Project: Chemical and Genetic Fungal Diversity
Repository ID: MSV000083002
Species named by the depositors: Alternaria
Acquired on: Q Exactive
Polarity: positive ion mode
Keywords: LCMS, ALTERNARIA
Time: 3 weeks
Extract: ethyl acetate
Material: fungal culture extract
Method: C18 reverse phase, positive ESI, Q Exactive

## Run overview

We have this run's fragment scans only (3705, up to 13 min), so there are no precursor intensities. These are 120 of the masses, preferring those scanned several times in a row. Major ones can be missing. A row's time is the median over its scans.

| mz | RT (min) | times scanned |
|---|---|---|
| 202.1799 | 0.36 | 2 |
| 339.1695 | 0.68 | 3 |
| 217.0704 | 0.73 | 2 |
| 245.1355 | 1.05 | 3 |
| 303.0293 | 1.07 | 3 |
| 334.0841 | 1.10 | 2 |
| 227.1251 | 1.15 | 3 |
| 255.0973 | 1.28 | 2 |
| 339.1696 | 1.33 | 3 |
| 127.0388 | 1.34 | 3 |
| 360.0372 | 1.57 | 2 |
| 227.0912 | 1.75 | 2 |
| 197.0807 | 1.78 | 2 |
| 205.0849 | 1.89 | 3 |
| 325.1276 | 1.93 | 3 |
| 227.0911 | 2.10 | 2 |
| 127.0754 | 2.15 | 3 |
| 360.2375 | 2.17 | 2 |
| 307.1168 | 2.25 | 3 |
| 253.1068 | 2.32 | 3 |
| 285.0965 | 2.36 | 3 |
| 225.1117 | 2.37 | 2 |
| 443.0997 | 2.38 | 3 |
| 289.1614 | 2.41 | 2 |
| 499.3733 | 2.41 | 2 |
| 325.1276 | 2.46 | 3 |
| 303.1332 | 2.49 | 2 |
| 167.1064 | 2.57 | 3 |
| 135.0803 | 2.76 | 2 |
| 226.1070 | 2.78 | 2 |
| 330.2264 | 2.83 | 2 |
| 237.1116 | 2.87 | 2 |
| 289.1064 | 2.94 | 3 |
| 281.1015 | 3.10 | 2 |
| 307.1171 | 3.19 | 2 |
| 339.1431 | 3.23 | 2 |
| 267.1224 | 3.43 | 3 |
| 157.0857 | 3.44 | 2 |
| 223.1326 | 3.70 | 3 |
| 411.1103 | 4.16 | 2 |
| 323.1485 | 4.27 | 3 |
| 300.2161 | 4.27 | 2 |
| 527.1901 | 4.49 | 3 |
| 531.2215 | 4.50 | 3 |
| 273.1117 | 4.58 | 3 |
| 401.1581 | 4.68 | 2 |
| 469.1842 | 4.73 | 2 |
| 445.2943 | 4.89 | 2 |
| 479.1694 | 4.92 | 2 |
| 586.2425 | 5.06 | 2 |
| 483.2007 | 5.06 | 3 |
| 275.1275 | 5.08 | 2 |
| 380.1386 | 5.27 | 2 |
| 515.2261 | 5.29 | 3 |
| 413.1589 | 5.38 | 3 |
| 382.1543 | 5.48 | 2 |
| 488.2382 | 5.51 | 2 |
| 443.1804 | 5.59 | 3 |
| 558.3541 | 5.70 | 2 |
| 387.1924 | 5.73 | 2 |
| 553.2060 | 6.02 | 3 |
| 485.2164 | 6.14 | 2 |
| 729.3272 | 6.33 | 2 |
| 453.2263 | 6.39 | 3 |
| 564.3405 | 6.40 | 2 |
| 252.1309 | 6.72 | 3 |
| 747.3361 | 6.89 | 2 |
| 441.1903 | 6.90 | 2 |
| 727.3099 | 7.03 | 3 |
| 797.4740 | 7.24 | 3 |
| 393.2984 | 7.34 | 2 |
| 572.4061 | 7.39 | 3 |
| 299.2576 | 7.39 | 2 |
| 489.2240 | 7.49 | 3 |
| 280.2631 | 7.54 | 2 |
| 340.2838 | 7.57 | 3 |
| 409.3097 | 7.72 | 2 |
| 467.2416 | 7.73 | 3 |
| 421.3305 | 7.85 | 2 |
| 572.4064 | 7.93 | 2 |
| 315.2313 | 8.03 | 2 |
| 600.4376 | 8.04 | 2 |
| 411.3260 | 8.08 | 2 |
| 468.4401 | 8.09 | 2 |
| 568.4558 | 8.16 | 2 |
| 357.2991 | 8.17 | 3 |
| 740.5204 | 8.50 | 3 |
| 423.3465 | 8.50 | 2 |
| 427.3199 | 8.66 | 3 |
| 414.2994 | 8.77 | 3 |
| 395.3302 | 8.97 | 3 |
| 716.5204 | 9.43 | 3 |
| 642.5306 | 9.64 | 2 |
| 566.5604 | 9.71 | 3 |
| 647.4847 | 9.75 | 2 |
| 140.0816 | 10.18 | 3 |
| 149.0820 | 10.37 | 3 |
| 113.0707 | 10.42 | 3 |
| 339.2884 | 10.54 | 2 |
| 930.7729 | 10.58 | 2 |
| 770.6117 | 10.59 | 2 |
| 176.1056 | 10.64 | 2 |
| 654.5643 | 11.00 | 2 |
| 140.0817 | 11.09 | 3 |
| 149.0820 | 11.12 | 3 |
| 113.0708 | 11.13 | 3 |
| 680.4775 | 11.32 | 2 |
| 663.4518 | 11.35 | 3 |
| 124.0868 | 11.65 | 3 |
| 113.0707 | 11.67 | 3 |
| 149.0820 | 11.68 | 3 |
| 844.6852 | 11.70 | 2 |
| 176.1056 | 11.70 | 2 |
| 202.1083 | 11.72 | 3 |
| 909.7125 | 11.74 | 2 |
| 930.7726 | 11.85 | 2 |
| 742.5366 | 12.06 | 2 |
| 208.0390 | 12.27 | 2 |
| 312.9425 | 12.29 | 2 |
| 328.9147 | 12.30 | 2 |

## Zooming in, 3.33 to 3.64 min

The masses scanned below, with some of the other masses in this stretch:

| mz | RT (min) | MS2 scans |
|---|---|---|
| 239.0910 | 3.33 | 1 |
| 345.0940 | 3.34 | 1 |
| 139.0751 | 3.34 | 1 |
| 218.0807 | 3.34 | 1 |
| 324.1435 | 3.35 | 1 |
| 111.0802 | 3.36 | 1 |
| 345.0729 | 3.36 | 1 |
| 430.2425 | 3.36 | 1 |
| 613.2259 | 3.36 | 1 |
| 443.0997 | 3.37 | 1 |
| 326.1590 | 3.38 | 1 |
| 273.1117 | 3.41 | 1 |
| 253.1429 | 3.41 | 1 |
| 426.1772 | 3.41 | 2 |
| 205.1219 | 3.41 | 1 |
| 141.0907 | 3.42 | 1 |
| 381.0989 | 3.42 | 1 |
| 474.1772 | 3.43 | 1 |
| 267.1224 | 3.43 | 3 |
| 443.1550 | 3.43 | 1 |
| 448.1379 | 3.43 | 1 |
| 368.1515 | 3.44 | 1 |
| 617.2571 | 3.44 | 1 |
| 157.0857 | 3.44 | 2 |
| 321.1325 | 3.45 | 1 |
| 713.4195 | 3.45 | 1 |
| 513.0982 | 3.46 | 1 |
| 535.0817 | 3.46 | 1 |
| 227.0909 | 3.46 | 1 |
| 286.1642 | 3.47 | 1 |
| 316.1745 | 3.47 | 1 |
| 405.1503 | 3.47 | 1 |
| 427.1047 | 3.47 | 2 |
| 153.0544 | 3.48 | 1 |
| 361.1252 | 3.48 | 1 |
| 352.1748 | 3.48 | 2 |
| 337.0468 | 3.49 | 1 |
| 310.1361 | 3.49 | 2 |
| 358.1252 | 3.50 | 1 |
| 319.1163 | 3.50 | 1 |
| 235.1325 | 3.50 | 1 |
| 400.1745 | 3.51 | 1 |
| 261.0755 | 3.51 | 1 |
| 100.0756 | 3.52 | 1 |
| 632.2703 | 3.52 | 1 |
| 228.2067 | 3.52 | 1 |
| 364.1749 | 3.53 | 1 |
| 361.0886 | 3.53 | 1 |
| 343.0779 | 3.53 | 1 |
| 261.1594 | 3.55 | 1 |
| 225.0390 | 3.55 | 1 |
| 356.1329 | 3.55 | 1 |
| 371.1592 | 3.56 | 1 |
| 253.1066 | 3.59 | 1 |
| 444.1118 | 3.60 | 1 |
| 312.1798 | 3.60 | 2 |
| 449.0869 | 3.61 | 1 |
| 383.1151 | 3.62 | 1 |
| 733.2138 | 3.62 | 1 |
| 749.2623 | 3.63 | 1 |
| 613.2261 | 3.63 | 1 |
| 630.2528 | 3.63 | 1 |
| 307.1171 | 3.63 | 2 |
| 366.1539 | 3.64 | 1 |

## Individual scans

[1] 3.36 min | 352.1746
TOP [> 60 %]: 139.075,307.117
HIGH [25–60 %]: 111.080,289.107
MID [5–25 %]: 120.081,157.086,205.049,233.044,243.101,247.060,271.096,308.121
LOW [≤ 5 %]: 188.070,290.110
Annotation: Best ion formula, uncertain: C18H26NO6+. This ion alone may not settle the call.
Assigned peaks: m/z 111.080 C7H11O+ | m/z 120.081 C8H10N+ | m/z 139.075 C8H11O2+ | m/z 157.086 C8H13O3+ (loss of C10H13NO3) | m/z 205.049 C11H9O4+ (loss of C7H17NO2) | m/z 243.101 C15H15O3+ | m/z 271.096 C16H15O4+ | m/z 289.107 C16H17O5+ | m/z 307.117 C16H19O6+ (loss of C2H7N)

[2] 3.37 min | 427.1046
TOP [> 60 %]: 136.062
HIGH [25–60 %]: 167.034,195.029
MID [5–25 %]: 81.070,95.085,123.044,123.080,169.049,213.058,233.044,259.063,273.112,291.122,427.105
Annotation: Ion C19H23O9S+, likely [M+H]+ of C19H22O9S; structure open.
Assigned peaks: m/z 81.070 C6H9+ | m/z 95.085 C7H11+ | m/z 123.044 C7H7O2+ | m/z 123.080 C8H11O+ | m/z 167.034 C8H7O4+ | m/z 169.049 C8H9O4+ | m/z 195.029 C9H7O5+ | m/z 213.058 C10H13O3S+ | m/z 233.044 C12H9O5+ (loss of C7H14O4S) | m/z 259.063 C11H15O5S+ (loss of C8H8O4) | m/z 273.112 C16H17O4+ (loss of C3H6O5S) | m/z 291.122 C16H19O5+ (loss of C3H4O4S) | m/z 427.105 C19H23O9S+ (precursor)
Candidates for C19H22O9S [M+H]+, with the chance of each: Cyclosulfoxicurvularin, CC1CCCC2C(C(=O)c3c(O)cc(O)cc3CC(=O)O1)C(O)(C(=O)O)C[S+]2[O-], p=13% | none of these, p=87%

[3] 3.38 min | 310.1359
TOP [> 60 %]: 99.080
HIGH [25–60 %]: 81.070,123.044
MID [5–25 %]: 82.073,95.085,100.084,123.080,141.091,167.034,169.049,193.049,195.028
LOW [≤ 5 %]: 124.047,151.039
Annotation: [M+H]+ of C16H20O6; best candidate, uncertain: 11-Hydroxycurvularin, CC1CCCC(O)CC(=O)c2c(O)cc(O)cc2CC(=O)O1. What was isolated is the M+1 isotope of that ion.

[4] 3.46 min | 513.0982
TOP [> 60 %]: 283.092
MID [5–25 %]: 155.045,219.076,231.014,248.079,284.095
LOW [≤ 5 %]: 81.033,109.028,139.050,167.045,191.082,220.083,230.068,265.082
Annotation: Ion C21H25N2O9S2+, likely [M+H]+ of C21H24N2O9S2; structure open.
Assigned peaks: m/z 155.045 C6H7N2O3+ | m/z 167.045 C7H7N2O3+ | m/z 219.076 C11H11N2O3+ | m/z 248.079 C12H12N2O4+•
Candidates for C21H24N2O9S2 [M+H]+, with the chance of each: Pretrichodermamide F, COc1ccc(C2SSC34CC5(O)C(O)C=CC(O)C5ON3C(=O)C2N(C)C4=O)c(O)c1OC, p=21% | none of these, p=79%

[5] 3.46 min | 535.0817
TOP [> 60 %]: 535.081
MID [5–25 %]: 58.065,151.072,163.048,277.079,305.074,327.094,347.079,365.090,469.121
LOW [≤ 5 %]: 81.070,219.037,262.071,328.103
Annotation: Comes out with scan 4, and together they fit one molecule, C21H24N2O9S2, as [M+H]+ there and [M+Na]+ here. The ion is then C21H24N2NaO9S2+.
Assigned peaks: m/z 58.065 C3H8N+ | m/z 81.070 C6H9+ | m/z 151.072 C7H12NaO2+ | m/z 163.048 C6H8N2NaO2+ | m/z 219.037 C8H8N2NaO4+ | m/z 347.079 C14H19O8S+ (loss of C7H5N2NaOS) | m/z 365.090 C14H21O9S+ (loss of C7H3N2NaS) | m/z 469.121 C21H22N2NaO9+ (loss of H2S2) | m/z 535.081 C21H24N2NaO9S2+ (precursor)

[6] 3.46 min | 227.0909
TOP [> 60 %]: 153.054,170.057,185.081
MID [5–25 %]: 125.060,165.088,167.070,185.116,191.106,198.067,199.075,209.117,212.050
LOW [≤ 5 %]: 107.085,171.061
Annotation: Ion C11H15O5+, likely [M+H]+ of C11H14O5; structure open.
Assigned peaks: m/z 107.085 C8H11+ (loss of C3H4O5) | m/z 125.060 C7H9O2+ (loss of C4H6O3) | m/z 153.054 C8H9O3+ (loss of C3H6O2) | m/z 167.070 C9H11O3+ (loss of C2H4O2) | m/z 170.057 C8H10O4+• | m/z 185.081 C9H13O4+ (loss of C2H2O)
Candidates for C11H14O5 [M+H]+, with the chance of each: 3,4,5-trimethoxyphenyl acetate, COc1cc(OC(C)=O)cc(OC)c1OC, p=14% | 2,6-dimethoxy-1-acetonylquinol, COC1=CC(=O)C=C(OC)C1(O)CC(C)=O, p=7% | (4-hydroxy-3,5-dimethoxy-2-methylphenyl) acetate, COc1cc(OC(C)=O)c(C)c(OC)c1O, p=6% | (2,4,5-trimethoxyphenyl) acetate, COc1cc(OC)c(OC(C)=O)cc1OC, p=5% | 2,4,6-Trimethoxyphenyl acetate, COc1cc(OC)c(OC(C)=O)c(OC)c1, p=5% | none of these, p=63%

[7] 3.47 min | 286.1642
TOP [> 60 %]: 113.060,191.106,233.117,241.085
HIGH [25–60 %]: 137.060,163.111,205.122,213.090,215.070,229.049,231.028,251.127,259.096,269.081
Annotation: Ion C14H24NO5+, likely [M+NH4]+ of C14H20O5; structure open.
Assigned peaks: m/z 113.060 C6H9O2+ (loss of C8H15NO3) | m/z 137.060 C8H9O2+ (loss of C6H15NO3) | m/z 163.111 C11H15O+ (loss of C3H9NO4) | m/z 191.106 C12H15O2+ | m/z 205.122 C13H17O2+ | m/z 233.117 C14H17O3+ (loss of 2 H2O + NH3) | m/z 251.127 C14H19O4+ (loss of H2O + NH3)

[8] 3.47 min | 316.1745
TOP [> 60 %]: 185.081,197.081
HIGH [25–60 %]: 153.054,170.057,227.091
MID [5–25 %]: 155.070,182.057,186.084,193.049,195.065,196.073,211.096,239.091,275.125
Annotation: Ion C15H26NO6+, likely [M+NH4]+ of C15H22O6; structure open.
Assigned peaks: m/z 153.054 C8H9O3+ (loss of C7H17NO3) | m/z 155.070 C8H11O3+ (loss of C7H15NO3) | m/z 170.057 C8H10O4+• | m/z 185.081 C9H13O4+ (loss of C6H13NO2) | m/z 197.081 C10H13O4+ (loss of C5H13NO2) | m/z 211.096 C11H15O4+ (loss of C4H11NO2) | m/z 227.091 C11H15O5+ (loss of C4H11NO) | m/z 239.091 C12H15O5+

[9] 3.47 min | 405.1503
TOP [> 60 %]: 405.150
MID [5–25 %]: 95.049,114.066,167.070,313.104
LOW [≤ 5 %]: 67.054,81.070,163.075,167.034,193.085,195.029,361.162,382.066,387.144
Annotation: Small ions: 114.066 C4H8N3O+, 95.049 C6H7O+, 81.070 C6H9+, 67.054 C5H7+. Formula: undetermined. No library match.

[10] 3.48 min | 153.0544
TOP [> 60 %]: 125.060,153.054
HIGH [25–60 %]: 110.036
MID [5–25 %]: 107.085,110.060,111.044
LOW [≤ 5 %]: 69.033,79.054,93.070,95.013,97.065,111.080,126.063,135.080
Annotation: Composition C8H9O3+; not identified further.
Assigned peaks: m/z 69.033 C4H5O+ (loss of C4H4O2) | m/z 110.036 C6H6O2+• | m/z 111.044 C6H7O2+ (loss of C2H2O) | m/z 125.060 C7H9O2+ (loss of CO) | m/z 153.054 C8H9O3+ (precursor)

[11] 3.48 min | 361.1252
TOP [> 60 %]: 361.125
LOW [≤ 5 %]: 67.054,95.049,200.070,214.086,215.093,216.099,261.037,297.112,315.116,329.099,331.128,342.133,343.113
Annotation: Ion C17H22NaO7+, likely [M+Na]+ of C17H22O7; structure open.

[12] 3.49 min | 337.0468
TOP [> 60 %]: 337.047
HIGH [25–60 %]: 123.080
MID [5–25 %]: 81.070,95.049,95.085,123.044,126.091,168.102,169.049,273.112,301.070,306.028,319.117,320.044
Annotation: Mass differences fit HCl to 301.070. Small ions: 169.049 C8H9O4+, 126.091 C7H12NO+, 123.080 C8H11O+, 123.044 C7H7O2+, 95.085 C7H11+, 95.049 C6H7O+, 81.070 C6H9+. Formula: undetermined. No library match.

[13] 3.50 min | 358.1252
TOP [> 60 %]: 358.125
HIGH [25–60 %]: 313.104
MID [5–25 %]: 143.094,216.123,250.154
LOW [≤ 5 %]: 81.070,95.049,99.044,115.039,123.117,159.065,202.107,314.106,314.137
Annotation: Ion C17H21NNaO6+, likely [M+Na]+ of C17H21NO6; structure open. A better scan would help confirm this.
Assigned peaks: m/z 81.070 C6H9+ | m/z 95.049 C6H7O+ | m/z 99.044 C5H7O2+ | m/z 115.039 C5H7O3+ | m/z 123.117 C9H15+ | m/z 159.065 C7H11O4+ (loss of C10H10NNaO2) | m/z 202.107 C9H16NO4+ (loss of C8H5NaO2) | m/z 216.123 C10H18NO4+ (loss of C7H3NaO2) | m/z 313.104 C16H18NaO5+ (loss of CH3NO) | m/z 314.137 C16H21NNaO4+ (loss of CO2) | m/z 358.125 C17H21NNaO6+ (precursor)

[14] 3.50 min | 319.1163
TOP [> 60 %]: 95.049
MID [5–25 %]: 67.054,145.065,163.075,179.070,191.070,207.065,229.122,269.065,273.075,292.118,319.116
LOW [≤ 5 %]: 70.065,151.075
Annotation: Ion C17H19O6+, likely [M+H]+ of C17H18O6; structure open.
Assigned peaks: m/z 67.054 C5H7+ | m/z 95.049 C6H7O+ | m/z 145.065 C10H9O+ (loss of C7H10O5) | m/z 151.075 C9H11O2+ (loss of C8H8O4) | m/z 163.075 C10H11O2+ (loss of C7H8O4) | m/z 179.070 C10H11O3+ (loss of C7H8O3) | m/z 191.070 C11H11O3+ (loss of C6H8O3) | m/z 207.065 C11H11O4+ (loss of C6H8O2) | m/z 229.122 C15H17O2+ (loss of C2H2O4) | m/z 273.075 C15H13O5+ (loss of C2H6O) | m/z 319.116 C17H19O6+ (precursor)

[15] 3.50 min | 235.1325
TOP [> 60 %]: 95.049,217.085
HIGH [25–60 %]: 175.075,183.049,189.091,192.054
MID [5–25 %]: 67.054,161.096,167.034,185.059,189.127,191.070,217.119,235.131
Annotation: Ion C14H19O3+, likely [M+H]+ of C14H18O3; structure open.

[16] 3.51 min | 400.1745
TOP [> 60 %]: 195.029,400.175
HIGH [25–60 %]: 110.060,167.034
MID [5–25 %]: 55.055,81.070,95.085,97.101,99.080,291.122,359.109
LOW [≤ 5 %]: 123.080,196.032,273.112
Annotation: Ion C22H26NO6+, likely [M+H]+ of C22H25NO6; structure open. Likely class: Macrolides and analogues.
Assigned peaks: m/z 55.055 C4H7+ | m/z 81.070 C6H9+ | m/z 95.085 C7H11+ | m/z 97.101 C7H13+ | m/z 99.080 C6H11O+ | m/z 110.060 C6H8NO+ | m/z 123.080 C8H11O+ | m/z 167.034 C8H7O4+ | m/z 195.029 C9H7O5+ | m/z 273.112 C16H17O4+ (loss of C6H9NO2) | m/z 291.122 C16H19O5+ (loss of C6H7NO) | m/z 400.175 C22H26NO6+ (precursor)

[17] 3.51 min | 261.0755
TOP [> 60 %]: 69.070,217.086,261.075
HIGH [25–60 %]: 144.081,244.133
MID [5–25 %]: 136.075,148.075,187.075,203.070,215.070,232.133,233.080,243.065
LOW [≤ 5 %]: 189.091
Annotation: Composition C14H13O5+; not identified further.

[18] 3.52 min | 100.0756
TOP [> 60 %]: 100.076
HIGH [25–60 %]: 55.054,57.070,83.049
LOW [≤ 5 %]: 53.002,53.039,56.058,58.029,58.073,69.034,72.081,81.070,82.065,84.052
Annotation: Composition C5H10NO+; not identified further.
Assigned peaks: m/z 55.054 C4H7+ (loss of CH3NO) | m/z 57.070 C4H9+ (loss of HNCO) | m/z 72.081 C4H10N+ (loss of CO) | m/z 83.049 C5H7O+ (loss of NH3) | m/z 100.076 C5H10NO+ (precursor)

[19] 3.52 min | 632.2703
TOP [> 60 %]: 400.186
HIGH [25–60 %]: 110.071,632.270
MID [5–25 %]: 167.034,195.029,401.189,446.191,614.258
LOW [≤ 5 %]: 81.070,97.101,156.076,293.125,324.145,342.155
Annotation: Ion C33H38N5O8+, likely [M+H]+ of C33H37N5O8; structure open.
Assigned peaks: m/z 110.071 C5H8N3+ | m/z 167.034 C8H7O4+ | m/z 195.029 C9H7O5+ | m/z 324.145 C17H18N5O2+ | m/z 400.186 C21H26N3O5+ | m/z 446.191 C22H28N3O7+ (loss of C11H10N2O) | m/z 614.258 C33H36N5O7+ (loss of H2O) | m/z 632.270 C33H38N5O8+ (precursor)

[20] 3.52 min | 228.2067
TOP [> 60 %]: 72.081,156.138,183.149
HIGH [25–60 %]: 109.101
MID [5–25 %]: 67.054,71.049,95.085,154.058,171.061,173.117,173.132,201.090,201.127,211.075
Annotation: Composition C12H26N3O+; not identified further. A better scan would help confirm this.
Assigned peaks: m/z 67.054 C5H7+ (loss of C7H19N3O) | m/z 71.049 C4H7O+ (loss of C8H19N3) | m/z 72.081 C4H10N+ (loss of C8H16N2O) | m/z 95.085 C7H11+ (loss of C5H15N3O) | m/z 109.101 C8H13+ (loss of C4H13N3O) | m/z 156.138 C9H18NO+ (loss of C3H8N2) | m/z 183.149 C10H19N2O+ (loss of C2H7N)

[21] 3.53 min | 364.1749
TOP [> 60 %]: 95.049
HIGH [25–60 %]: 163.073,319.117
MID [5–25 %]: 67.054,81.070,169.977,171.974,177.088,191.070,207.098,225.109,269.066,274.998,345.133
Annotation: Best ion formula, uncertain: C19H26NO6+.
Assigned peaks: m/z 67.054 C5H7+ | m/z 81.070 C6H9+ | m/z 95.049 C6H7O+ | m/z 191.070 C11H11O3+ (loss of C8H15NO3) | m/z 319.117 C17H19O6+ (loss of C2H7N)

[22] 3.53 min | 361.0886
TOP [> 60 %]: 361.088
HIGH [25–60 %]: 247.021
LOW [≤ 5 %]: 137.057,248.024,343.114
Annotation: Composition C16H18NaO8+; not identified further.
Assigned peaks: m/z 137.057 C6H10NaO2+ | m/z 247.021 C10H8NaO6+ (loss of C6H10O2) | m/z 361.088 C16H18NaO8+ (precursor)
Candidates for C16H18O8 [M+Na]+, with the chance of each: Phomopsinin B, COC(=O)c1cc(OC)c2c(c1O)OCC(C(O)CC(C)=O)C2=O, p=8% | COC(=O)c1cc(OC)c(O)c2c1C(=O)C(C(O)CC(C)=O)CO2, p=6% | COc1cc(OC)c2c(c1O)C(=O)OCC(C(O)CC(C)=O)C2=O (in silico), p=4% | none of these, p=82%

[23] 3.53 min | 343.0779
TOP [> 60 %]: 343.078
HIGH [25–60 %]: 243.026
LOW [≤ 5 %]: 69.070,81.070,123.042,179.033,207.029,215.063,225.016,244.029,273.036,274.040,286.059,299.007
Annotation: Composition C16H16NaO7+; not identified further.
Assigned peaks: m/z 243.026 C11H8NaO5+ (loss of C5H8O2) | m/z 343.078 C16H16NaO7+ (precursor)

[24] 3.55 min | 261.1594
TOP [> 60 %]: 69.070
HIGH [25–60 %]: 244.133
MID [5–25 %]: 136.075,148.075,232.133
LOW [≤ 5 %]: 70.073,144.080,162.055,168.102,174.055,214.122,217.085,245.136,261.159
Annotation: Ion C15H21N2O2+, likely [M+H]+ of C15H20N2O2; structure open.
Assigned peaks: m/z 69.070 C5H9+ (loss of C10H12N2O2) | m/z 136.075 C8H10NO+ (loss of C7H11NO) | m/z 148.075 C9H10NO+ (loss of C6H11NO) | m/z 174.055 C10H8NO2+ (loss of C5H13N) | m/z 232.133 C14H18NO2+ (loss of CH3N) | m/z 244.133 C15H18NO2+ (loss of NH3) | m/z 261.159 C15H21N2O2+ (precursor)

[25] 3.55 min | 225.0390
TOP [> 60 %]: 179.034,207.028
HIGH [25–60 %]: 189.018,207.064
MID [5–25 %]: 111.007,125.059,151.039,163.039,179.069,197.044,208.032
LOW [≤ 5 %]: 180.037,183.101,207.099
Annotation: Composition C10H9O6+; not identified further.
Assigned peaks: m/z 111.007 C5H3O3+ (loss of C5H6O3) | m/z 125.059 C7H9O2+ (loss of C3O4) | m/z 151.039 C8H7O3+ (loss of C2H2O3) | m/z 163.039 C9H7O3+ (loss of CH2O3) | m/z 179.034 C9H7O4+ (loss of CH2O2) | m/z 197.044 C9H9O5+ (loss of CO) | m/z 207.028 C10H7O5+ (loss of H2O)

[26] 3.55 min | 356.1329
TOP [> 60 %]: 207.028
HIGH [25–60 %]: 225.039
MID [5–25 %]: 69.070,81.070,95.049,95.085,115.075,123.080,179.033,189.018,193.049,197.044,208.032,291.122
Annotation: Best ion formula, uncertain: C16H22NO8+. A better scan would help confirm this.
Assigned peaks: m/z 69.070 C5H9+ | m/z 81.070 C6H9+ | m/z 95.049 C6H7O+ | m/z 95.085 C7H11+ | m/z 115.075 C6H11O2+ | m/z 123.080 C8H11O+ | m/z 179.033 C9H7O4+ (loss of C7H15NO4) | m/z 193.049 C10H9O4+ (loss of C6H13NO4) | m/z 197.044 C9H9O5+ (loss of C7H13NO3) | m/z 207.028 C10H7O5+ (loss of C6H15NO3) | m/z 225.039 C10H9O6+ (loss of C6H13NO2)

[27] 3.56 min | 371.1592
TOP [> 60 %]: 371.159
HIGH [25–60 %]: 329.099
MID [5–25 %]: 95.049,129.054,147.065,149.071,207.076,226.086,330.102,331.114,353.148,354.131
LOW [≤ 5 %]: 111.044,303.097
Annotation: Best ion formula, uncertain: C20H23N2O5+.
Assigned peaks: m/z 95.049 C6H7O+ | m/z 111.044 C6H7O2+ | m/z 129.054 C6H9O3+ | m/z 147.065 C6H11O4+ | m/z 149.071 C8H9N2O+ | m/z 207.076 C10H11N2O3+ (loss of C10H12O2) | m/z 226.086 C14H12NO2+ (loss of C6H11NO3) | m/z 303.097 C15H15N2O5+ (loss of C5H8) | m/z 353.148 C20H21N2O4+ (loss of H2O) | m/z 371.159 C20H23N2O5+ (precursor)

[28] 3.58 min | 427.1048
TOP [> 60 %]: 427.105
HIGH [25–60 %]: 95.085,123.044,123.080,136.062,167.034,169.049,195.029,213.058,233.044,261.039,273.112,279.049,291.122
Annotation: Ion C19H23O9S+, likely [M+H]+ of C19H22O9S; structure open.
Assigned peaks: m/z 95.085 C7H11+ | m/z 123.044 C7H7O2+ | m/z 123.080 C8H11O+ | m/z 167.034 C8H7O4+ | m/z 169.049 C8H9O4+ | m/z 195.029 C9H7O5+ | m/z 213.058 C10H13O3S+ | m/z 233.044 C12H9O5+ (loss of C7H14O4S) | m/z 261.039 C13H9O6+ (loss of C6H14O3S) | m/z 273.112 C16H17O4+ (loss of C3H6O5S) | m/z 279.049 C13H11O7+ (loss of C6H12O2S) | m/z 291.122 C16H19O5+ (loss of C3H4O4S) | m/z 427.105 C19H23O9S+ (precursor)
Candidates for C19H22O9S [M+H]+, with the chance of each: Cyclosulfoxicurvularin, CC1CCCC2C(C(=O)c3c(O)cc(O)cc3CC(=O)O1)C(O)(C(=O)O)C[S+]2[O-], p=20% | none of these, p=80%

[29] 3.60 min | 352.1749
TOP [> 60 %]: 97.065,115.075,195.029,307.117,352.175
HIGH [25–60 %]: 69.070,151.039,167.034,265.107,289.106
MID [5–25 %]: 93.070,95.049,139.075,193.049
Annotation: Composition C18H26NO6+; not identified further.
Assigned peaks: m/z 69.070 C5H9+ | m/z 93.070 C7H9+ | m/z 95.049 C6H7O+ | m/z 97.065 C6H9O+ | m/z 115.075 C6H11O2+ | m/z 139.075 C8H11O2+ | m/z 151.039 C8H7O3+ | m/z 167.034 C8H7O4+ (loss of C10H19NO2) | m/z 193.049 C10H9O4+ (loss of C8H17NO2) | m/z 195.029 C9H7O5+ (loss of C9H19NO) | m/z 265.107 C14H17O5+ (loss of C4H9NO) | m/z 289.106 C16H17O5+ | m/z 307.117 C16H19O6+ (loss of C2H7N) | m/z 352.175 C18H26NO6+ (precursor)

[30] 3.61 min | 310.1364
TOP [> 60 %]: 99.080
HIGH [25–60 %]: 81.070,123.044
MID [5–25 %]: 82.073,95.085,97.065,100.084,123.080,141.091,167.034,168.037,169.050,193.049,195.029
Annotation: Small ions: 169.050 C8H9O4+, 141.091 C8H13O2+, 123.080 C8H11O+, 123.044 C7H7O2+, 99.080 C6H11O+, 97.065 C6H9O+, 95.085 C7H11+, 81.070 C6H9+. Formula: undetermined. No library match.

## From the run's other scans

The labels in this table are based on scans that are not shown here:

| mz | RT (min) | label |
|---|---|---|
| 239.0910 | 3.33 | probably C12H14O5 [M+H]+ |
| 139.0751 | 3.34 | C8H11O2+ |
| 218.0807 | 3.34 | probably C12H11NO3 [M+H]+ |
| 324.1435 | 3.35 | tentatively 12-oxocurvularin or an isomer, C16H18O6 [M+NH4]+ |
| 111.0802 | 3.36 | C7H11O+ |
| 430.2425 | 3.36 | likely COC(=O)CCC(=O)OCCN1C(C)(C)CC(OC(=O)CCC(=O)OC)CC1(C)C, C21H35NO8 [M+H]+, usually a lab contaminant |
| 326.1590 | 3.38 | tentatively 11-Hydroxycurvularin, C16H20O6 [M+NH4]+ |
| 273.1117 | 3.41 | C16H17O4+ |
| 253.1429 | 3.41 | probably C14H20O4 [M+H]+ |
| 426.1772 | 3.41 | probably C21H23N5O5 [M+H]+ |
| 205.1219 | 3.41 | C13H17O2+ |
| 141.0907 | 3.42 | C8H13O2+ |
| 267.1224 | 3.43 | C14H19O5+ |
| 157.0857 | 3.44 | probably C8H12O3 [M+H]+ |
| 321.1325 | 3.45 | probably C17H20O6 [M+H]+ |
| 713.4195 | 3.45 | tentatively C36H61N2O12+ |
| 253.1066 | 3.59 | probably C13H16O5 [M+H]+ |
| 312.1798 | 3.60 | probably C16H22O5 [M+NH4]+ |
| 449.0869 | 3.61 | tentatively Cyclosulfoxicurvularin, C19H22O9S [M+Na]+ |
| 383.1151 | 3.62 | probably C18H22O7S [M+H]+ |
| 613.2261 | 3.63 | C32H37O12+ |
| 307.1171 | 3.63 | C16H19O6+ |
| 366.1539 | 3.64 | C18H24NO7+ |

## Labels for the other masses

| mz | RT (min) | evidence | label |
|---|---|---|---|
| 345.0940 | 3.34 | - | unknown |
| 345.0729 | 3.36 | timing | probably [M+K]+ of the molecule that gives 324.1435 (tentatively 12-oxocurvularin or an isomer) |
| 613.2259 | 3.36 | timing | probably [2M+H]+ of the molecule that gives 324.1435 (tentatively 12-oxocurvularin or an isomer) |
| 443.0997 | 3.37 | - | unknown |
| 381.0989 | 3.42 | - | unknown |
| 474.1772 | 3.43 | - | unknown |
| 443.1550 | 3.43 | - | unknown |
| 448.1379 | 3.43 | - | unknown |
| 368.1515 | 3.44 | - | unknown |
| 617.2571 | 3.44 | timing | probably [2M+H]+ of the molecule that gives 326.1590 (tentatively 11-Hydroxycurvularin) |
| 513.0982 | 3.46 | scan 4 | probably C21H24N2O9S2 [M+H]+ |
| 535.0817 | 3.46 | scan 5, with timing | probably [M+Na]+ of the molecule that gives 513.0982 (C21H24N2O9S2) |
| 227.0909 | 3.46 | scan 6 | probably C11H14O5 [M+H]+ |
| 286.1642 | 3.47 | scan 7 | probably C14H20O5 [M+NH4]+ |
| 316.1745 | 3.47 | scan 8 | probably C15H22O6 [M+NH4]+ |
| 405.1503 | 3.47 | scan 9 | unknown |
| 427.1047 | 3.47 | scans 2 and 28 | probably C19H22O9S [M+H]+ |
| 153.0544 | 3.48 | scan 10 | C8H9O3+ |
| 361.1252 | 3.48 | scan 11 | probably C17H22O7 [M+Na]+ |
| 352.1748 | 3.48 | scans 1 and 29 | tentatively C18H26NO6+ |
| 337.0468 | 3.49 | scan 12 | unknown |
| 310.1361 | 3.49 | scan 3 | perhaps an isotope peak of C16H21O6+ |
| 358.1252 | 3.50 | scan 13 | probably C17H21NO6 [M+Na]+ |
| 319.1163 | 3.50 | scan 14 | probably C17H18O6 [M+H]+ |
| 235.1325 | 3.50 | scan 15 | probably C14H18O3 [M+H]+ |
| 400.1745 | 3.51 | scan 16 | probably C22H25NO6 [M+H]+ |
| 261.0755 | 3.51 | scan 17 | probably C14H13O5+ |
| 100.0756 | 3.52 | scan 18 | C5H10NO+ |
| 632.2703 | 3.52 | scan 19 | probably C33H37N5O8 [M+H]+ |
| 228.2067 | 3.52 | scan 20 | probably C12H26N3O+ |
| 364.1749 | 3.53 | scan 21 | tentatively C19H26NO6+ |
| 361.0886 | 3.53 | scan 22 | C16H18NaO8+ |
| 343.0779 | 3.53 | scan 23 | C16H16NaO7+ |
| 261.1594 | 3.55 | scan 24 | probably C15H20N2O2 [M+H]+ |
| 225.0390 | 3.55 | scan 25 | C10H9O6+ |
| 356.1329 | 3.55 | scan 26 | tentatively C16H22NO8+ |
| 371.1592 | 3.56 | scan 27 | tentatively C20H23N2O5+ |
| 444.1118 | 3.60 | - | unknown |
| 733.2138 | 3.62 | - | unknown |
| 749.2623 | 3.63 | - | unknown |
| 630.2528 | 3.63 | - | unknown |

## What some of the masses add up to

- At 3.35 min, 3 masses probably come from one molecule, tentatively 12-oxocurvularin or an isomer (C16H18O6): 324.1435 [M+NH4]+, 345.0729 [M+K]+ and 613.2259 [2M+H]+.
- At 3.38 min, 2 masses probably come from one molecule, tentatively 11-Hydroxycurvularin (C16H20O6): 326.1590 [M+NH4]+ and 617.2571 [2M+H]+.
- At 3.46 min, 2 masses probably come from one molecule, C21H24N2O9S2: 513.0982 [M+H]+ and 535.0817 [M+Na]+.